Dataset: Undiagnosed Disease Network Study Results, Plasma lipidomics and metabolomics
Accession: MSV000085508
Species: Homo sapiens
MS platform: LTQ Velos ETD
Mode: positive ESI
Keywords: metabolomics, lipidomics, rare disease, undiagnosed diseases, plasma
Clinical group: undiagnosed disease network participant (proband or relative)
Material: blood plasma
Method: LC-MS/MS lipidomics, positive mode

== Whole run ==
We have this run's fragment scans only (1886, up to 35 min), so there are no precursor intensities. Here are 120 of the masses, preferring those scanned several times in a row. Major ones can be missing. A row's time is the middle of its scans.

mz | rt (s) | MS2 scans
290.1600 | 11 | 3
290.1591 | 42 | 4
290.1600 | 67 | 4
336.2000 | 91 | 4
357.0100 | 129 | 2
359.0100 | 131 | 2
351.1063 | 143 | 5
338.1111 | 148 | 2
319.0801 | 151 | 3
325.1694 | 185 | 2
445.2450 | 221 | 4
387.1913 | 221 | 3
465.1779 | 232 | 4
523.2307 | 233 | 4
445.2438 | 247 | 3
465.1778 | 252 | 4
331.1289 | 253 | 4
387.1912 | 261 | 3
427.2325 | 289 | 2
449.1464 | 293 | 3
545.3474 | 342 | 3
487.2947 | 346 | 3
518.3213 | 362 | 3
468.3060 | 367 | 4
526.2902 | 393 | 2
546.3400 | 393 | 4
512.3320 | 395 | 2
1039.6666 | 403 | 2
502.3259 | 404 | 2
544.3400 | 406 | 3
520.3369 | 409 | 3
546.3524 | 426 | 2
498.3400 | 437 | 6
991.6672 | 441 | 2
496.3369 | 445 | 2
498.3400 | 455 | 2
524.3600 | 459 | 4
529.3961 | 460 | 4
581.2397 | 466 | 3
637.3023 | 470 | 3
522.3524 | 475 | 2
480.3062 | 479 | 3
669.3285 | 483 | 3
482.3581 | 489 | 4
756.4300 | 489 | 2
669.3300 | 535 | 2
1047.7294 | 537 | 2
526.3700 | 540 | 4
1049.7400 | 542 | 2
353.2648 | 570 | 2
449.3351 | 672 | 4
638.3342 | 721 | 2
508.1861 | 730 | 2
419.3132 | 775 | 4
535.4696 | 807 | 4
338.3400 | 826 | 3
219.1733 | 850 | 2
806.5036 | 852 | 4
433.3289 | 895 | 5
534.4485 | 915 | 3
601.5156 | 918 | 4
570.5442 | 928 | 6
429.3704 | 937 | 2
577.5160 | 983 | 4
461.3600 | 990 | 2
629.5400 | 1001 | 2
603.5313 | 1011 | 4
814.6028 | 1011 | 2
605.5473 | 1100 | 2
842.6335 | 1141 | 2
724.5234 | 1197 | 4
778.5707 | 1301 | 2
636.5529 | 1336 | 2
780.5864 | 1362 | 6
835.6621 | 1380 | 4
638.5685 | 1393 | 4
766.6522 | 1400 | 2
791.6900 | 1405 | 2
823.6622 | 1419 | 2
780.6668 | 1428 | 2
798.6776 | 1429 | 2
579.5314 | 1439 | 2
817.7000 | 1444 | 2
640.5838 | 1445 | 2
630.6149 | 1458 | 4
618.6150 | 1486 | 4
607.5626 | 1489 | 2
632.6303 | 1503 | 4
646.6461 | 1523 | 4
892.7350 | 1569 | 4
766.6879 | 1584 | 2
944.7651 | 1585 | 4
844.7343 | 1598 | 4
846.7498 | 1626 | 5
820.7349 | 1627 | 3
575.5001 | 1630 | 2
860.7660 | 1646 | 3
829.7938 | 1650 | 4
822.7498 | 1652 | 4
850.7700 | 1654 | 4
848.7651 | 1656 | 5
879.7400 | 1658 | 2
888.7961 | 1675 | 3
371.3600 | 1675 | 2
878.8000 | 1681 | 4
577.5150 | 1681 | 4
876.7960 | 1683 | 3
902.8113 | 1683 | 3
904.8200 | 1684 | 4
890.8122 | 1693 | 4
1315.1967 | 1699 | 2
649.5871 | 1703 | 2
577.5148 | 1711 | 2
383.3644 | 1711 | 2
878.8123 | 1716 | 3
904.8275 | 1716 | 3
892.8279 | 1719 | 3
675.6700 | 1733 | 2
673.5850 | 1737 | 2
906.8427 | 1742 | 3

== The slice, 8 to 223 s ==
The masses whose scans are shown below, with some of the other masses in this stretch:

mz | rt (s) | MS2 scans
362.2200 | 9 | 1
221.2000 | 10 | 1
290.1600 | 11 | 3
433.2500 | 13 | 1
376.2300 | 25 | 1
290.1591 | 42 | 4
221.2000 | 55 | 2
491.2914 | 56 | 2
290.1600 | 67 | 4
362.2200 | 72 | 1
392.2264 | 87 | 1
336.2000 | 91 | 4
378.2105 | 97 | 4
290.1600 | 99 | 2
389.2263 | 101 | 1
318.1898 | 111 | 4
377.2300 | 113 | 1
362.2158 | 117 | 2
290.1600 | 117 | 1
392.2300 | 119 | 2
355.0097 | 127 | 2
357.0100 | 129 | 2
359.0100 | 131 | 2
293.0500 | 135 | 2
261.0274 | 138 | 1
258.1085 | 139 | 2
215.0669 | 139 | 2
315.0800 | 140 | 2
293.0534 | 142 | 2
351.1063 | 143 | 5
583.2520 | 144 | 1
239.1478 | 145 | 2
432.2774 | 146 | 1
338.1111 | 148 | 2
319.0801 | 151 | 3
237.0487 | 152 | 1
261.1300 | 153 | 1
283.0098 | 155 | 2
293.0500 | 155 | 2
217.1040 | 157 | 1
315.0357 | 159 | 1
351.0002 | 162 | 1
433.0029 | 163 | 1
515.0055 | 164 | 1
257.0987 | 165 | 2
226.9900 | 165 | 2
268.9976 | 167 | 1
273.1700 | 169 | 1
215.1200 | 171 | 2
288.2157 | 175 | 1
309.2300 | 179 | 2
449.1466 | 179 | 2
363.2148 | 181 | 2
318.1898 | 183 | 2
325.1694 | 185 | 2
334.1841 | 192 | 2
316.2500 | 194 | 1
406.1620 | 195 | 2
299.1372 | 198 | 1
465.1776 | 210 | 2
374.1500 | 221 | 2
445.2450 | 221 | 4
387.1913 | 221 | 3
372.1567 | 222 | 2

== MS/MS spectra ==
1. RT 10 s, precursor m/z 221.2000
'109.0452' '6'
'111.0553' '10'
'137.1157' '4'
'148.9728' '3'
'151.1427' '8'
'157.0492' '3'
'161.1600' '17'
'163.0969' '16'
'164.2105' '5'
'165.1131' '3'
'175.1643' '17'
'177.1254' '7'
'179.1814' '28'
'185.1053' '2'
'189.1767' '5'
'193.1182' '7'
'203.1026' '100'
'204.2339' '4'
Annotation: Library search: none. Formula: undetermined.

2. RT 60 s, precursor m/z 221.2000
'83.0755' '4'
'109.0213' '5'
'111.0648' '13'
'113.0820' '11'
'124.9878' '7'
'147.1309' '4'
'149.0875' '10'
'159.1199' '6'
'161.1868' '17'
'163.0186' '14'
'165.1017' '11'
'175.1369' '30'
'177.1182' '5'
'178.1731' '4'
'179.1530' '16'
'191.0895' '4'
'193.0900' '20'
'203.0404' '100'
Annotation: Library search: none. Formula: undetermined. Losses from the precursor: C3H6 to 179.1530.

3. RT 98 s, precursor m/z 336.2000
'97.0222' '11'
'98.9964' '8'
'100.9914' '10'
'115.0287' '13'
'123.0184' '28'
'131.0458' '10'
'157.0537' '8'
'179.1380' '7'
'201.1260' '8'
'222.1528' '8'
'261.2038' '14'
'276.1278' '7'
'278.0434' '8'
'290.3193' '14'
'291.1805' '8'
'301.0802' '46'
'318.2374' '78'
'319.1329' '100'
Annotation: Ion formula probably C15H30NO7+. This ion alone may not settle the call. Some main peaks are unassigned, so the spectrum may be mixed.

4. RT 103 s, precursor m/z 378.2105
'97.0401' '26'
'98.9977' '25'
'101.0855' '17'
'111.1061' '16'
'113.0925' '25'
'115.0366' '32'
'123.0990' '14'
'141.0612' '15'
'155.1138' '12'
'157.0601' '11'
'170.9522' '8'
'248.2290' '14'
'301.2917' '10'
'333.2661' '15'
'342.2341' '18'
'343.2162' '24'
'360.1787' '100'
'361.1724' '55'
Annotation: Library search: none. Formula: undetermined. Losses from the precursor: HCl to 342.2341. By mass alone: 157.0601 C6H9N2O3+.

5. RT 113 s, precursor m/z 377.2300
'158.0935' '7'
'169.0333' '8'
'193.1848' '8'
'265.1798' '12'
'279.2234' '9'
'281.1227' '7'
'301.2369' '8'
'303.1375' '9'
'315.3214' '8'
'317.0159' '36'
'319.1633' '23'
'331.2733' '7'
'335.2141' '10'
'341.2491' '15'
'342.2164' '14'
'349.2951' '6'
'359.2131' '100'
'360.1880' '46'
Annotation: Ion formula probably C22H33O5+. Some main peaks are unassigned, so the spectrum may be mixed.

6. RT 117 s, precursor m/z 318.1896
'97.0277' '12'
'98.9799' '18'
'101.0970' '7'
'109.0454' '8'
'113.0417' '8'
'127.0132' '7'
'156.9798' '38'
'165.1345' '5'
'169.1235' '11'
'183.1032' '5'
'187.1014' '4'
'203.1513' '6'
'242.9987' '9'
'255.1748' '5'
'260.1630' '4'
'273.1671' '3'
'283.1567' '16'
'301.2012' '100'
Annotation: The ion is C15H28NO6+. A better scan would help confirm this. Some main peaks are unassigned, so the spectrum may be mixed.

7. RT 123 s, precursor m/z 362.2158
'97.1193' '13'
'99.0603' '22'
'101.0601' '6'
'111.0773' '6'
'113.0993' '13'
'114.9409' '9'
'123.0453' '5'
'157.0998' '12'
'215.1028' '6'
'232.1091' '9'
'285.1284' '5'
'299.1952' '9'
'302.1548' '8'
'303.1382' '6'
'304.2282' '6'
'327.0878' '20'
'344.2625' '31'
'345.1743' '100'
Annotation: The ion is C17H32NO7+. A better scan would help confirm this. Some main peaks are unassigned, so the spectrum may be mixed.

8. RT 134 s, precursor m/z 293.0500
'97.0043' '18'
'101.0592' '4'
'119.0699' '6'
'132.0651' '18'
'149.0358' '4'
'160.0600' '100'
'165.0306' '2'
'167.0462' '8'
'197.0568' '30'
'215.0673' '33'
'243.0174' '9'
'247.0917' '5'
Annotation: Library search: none. Formula: undetermined. By mass alone: 119.0699 C5H11O3+.

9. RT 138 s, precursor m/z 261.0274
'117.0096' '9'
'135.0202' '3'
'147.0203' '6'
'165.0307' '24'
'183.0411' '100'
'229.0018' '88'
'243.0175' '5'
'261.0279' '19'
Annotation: Likely metal adduct ion. Confidence 0.72.

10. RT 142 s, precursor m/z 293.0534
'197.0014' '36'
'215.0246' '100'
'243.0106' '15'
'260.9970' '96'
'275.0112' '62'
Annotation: Likely inorganic or metal-containing ion. A better scan would help confirm this. Confidence 0.78.

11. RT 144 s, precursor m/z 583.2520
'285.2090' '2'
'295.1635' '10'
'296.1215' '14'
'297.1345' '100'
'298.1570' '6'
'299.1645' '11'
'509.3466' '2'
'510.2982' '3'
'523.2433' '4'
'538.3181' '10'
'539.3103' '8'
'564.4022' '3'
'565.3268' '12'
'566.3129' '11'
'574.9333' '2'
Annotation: Ion formula probably C33H35N4O6+. Confidence 0.79.
Assigned peaks:
  297.1345 C16H17N4O2+
  295.1635 C15H23N2O4+

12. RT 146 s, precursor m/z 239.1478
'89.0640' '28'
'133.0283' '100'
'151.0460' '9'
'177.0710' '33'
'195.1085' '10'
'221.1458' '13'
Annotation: The ion is C10H23O6+. A better scan would help confirm this. Some main peaks are unassigned, so the spectrum may be mixed.

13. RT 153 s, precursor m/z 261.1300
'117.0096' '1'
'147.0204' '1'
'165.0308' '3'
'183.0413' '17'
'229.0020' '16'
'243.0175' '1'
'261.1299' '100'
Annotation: Ion formula probably C10H22NaO6+. This ion alone may not settle the call.

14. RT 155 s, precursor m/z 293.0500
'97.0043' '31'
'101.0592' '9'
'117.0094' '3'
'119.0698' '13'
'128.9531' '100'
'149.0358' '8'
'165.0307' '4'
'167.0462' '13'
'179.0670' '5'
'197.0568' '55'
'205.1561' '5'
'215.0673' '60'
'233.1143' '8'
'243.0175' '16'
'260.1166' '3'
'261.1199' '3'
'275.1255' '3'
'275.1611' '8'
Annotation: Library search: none. Formula: undetermined. By mass alone: 119.0698 C5H11O3+, 101.0592 C5H9O2+.

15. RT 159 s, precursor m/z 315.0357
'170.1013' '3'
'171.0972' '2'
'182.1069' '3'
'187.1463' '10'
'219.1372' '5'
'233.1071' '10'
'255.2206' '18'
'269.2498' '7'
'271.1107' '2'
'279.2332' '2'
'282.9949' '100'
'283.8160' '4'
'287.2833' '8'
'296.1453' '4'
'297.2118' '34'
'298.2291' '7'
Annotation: Likely inorganic or metal-containing ion. A better scan would help confirm this. Confidence 0.78.

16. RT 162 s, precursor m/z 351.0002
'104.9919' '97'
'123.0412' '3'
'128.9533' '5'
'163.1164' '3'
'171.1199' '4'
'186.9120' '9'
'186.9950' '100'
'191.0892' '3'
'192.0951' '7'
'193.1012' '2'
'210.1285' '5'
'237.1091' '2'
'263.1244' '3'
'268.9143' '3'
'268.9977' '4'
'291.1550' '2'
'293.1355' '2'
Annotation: Probably not a sample metabolite as such: salt cluster ion, C8H12O8Na5+. Confidence 0.97.

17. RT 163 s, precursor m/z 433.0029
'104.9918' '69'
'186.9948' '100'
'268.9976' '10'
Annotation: Probably not a sample metabolite as such: salt cluster ion, C10H15O10Na6+. Confidence 0.87.

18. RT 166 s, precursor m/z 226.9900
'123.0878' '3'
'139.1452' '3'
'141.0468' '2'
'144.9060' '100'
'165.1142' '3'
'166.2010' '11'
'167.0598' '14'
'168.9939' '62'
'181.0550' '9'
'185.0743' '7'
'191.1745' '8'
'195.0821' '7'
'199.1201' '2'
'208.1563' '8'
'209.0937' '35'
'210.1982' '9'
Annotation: Likely inorganic or metal-containing ion. A better scan would help confirm this. Confidence 0.77.

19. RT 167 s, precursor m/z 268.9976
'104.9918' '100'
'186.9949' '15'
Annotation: Probably not a sample metabolite as such: salt cluster ion, C6H9O6Na4+. A better scan would help confirm this. Confidence 0.93.

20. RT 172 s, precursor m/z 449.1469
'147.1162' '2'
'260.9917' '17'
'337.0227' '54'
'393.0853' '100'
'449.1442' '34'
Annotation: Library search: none. Ranked ion formulas (unconfirmed): C19H31O8P2+ 0.18. Losses from the precursor: C4H8 to 393.0853.

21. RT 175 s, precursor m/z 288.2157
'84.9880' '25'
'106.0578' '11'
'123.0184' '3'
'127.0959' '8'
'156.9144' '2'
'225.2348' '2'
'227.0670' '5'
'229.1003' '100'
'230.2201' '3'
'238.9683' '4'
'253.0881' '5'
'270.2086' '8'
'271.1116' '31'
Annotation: Ion formula probably C15H30NO4+. A better scan would help confirm this. Some main peaks are unassigned, so the spectrum may be mixed.

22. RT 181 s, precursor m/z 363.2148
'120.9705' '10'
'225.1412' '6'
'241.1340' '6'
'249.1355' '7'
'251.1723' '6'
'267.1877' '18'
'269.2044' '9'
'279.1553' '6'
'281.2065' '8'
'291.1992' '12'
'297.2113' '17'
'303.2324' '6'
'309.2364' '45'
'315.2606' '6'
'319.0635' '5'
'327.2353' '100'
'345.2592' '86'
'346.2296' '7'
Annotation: The ion is C21H31O5+. A better scan would help confirm this. Some main peaks are unassigned, so the spectrum may be mixed.

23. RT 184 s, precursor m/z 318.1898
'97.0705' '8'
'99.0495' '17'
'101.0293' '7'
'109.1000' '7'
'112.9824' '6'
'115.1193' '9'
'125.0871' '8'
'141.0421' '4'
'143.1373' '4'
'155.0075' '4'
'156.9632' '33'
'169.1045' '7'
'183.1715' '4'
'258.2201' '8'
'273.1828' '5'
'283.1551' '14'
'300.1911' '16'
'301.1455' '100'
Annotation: The ion is C15H28NO6+. A better scan would help confirm this. Some main peaks are unassigned, so the spectrum may be mixed.

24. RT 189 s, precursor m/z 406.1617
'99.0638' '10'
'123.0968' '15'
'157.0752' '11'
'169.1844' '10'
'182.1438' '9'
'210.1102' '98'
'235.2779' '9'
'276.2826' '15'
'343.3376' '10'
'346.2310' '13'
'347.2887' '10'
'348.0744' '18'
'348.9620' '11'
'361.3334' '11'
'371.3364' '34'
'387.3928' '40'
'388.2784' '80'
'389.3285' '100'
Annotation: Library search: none. Formula: undetermined. By mass alone: 157.0752 C10H9N2+.

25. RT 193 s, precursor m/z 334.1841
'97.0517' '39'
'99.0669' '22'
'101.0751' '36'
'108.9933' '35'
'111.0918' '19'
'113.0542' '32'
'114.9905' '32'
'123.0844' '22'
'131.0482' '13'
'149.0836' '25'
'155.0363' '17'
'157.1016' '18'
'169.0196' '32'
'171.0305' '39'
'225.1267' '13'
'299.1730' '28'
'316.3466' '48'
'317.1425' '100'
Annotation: The ion is C15H28NO7+. A better scan would help confirm this. Some main peaks are unassigned, so the spectrum may be mixed.

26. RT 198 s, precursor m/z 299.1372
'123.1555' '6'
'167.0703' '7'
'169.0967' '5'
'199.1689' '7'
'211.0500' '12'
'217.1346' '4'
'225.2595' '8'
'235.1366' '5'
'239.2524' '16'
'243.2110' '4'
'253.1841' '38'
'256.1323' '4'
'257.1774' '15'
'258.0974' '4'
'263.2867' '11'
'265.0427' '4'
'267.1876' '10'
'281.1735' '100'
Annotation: Ion formula probably C17H19N2O3+. A better scan would help confirm this. Some main peaks are unassigned, so the spectrum may be mixed.

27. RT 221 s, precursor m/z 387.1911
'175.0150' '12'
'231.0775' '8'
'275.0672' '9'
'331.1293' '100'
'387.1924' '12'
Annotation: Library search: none. Ranked ion formulas (unconfirmed): C19H32O6P+ 0.60; C24H28NaO3+ 0.09. Top candidate: [M+H]+ of C19H31O6P. If C19H32O6P+: fragments: 331.1293 C15H24O6P+, 275.0672 C11H16O6P+, 231.0775 C10H16O4P+, 175.0150 C6H8O4P+. Losses from the precursor: C4H8 to 331.1293.

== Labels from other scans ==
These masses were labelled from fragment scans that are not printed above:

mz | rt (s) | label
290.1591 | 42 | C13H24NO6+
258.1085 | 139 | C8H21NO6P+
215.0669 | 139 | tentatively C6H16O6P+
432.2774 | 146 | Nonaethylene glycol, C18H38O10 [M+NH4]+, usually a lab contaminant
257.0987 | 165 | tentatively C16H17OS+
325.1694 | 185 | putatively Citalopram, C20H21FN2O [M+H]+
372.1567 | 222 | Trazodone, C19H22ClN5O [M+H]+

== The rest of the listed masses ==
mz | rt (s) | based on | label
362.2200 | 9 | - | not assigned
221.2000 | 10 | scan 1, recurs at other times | not assigned (perhaps background, or a peak's tail)
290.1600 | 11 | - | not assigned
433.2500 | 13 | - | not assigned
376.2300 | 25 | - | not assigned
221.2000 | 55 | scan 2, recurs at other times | not assigned (perhaps background, or a peak's tail)
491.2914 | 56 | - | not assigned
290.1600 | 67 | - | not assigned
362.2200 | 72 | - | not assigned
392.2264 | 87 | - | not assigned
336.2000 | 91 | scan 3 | tentatively C15H30NO7+ (the spectrum may be mixed)
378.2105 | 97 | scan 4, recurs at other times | not assigned (perhaps background, or a peak's tail)
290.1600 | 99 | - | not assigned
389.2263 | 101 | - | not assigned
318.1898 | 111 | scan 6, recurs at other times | probably C15H28NO6+ (the spectrum may be mixed) (perhaps background, or a peak's tail)
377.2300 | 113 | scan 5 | tentatively C22H33O5+ (the spectrum may be mixed)
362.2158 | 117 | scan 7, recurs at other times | probably C17H32NO7+ (the spectrum may be mixed) (perhaps background, or a peak's tail)
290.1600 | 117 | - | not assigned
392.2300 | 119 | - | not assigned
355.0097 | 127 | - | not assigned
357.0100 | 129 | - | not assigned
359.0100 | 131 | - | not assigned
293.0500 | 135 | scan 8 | not assigned
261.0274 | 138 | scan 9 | probably a metal adduct ion
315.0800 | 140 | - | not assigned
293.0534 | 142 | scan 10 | probably an inorganic or metal-containing ion
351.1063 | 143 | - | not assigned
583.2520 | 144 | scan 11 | tentatively C33H35N4O6+
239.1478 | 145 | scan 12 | probably C10H23O6+ (the spectrum may be mixed)
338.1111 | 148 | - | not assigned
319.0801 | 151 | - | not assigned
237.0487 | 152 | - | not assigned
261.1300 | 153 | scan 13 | tentatively C10H22NaO6+
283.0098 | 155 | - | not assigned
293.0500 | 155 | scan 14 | not assigned
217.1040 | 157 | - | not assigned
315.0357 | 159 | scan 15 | probably an inorganic or metal-containing ion
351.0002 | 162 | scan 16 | probably a salt cluster ion
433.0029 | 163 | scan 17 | probably a salt cluster ion
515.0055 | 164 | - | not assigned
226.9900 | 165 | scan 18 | probably an inorganic or metal-containing ion
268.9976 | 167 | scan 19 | probably a salt cluster ion
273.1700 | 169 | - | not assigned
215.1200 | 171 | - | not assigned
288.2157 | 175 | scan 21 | tentatively C15H30NO4+ (the spectrum may be mixed)
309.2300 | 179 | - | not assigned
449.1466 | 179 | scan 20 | not assigned
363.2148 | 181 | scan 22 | probably C21H31O5+ (the spectrum may be mixed)
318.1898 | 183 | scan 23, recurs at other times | probably C15H28NO6+ (the spectrum may be mixed) (perhaps background, or a peak's tail)
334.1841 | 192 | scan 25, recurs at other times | probably C15H28NO7+ (the spectrum may be mixed) (perhaps background, or a peak's tail)
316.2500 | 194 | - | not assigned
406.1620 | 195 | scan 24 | not assigned
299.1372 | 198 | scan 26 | tentatively C17H19N2O3+ (the spectrum may be mixed)
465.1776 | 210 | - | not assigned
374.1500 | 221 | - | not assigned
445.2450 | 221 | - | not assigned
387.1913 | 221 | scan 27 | not assigned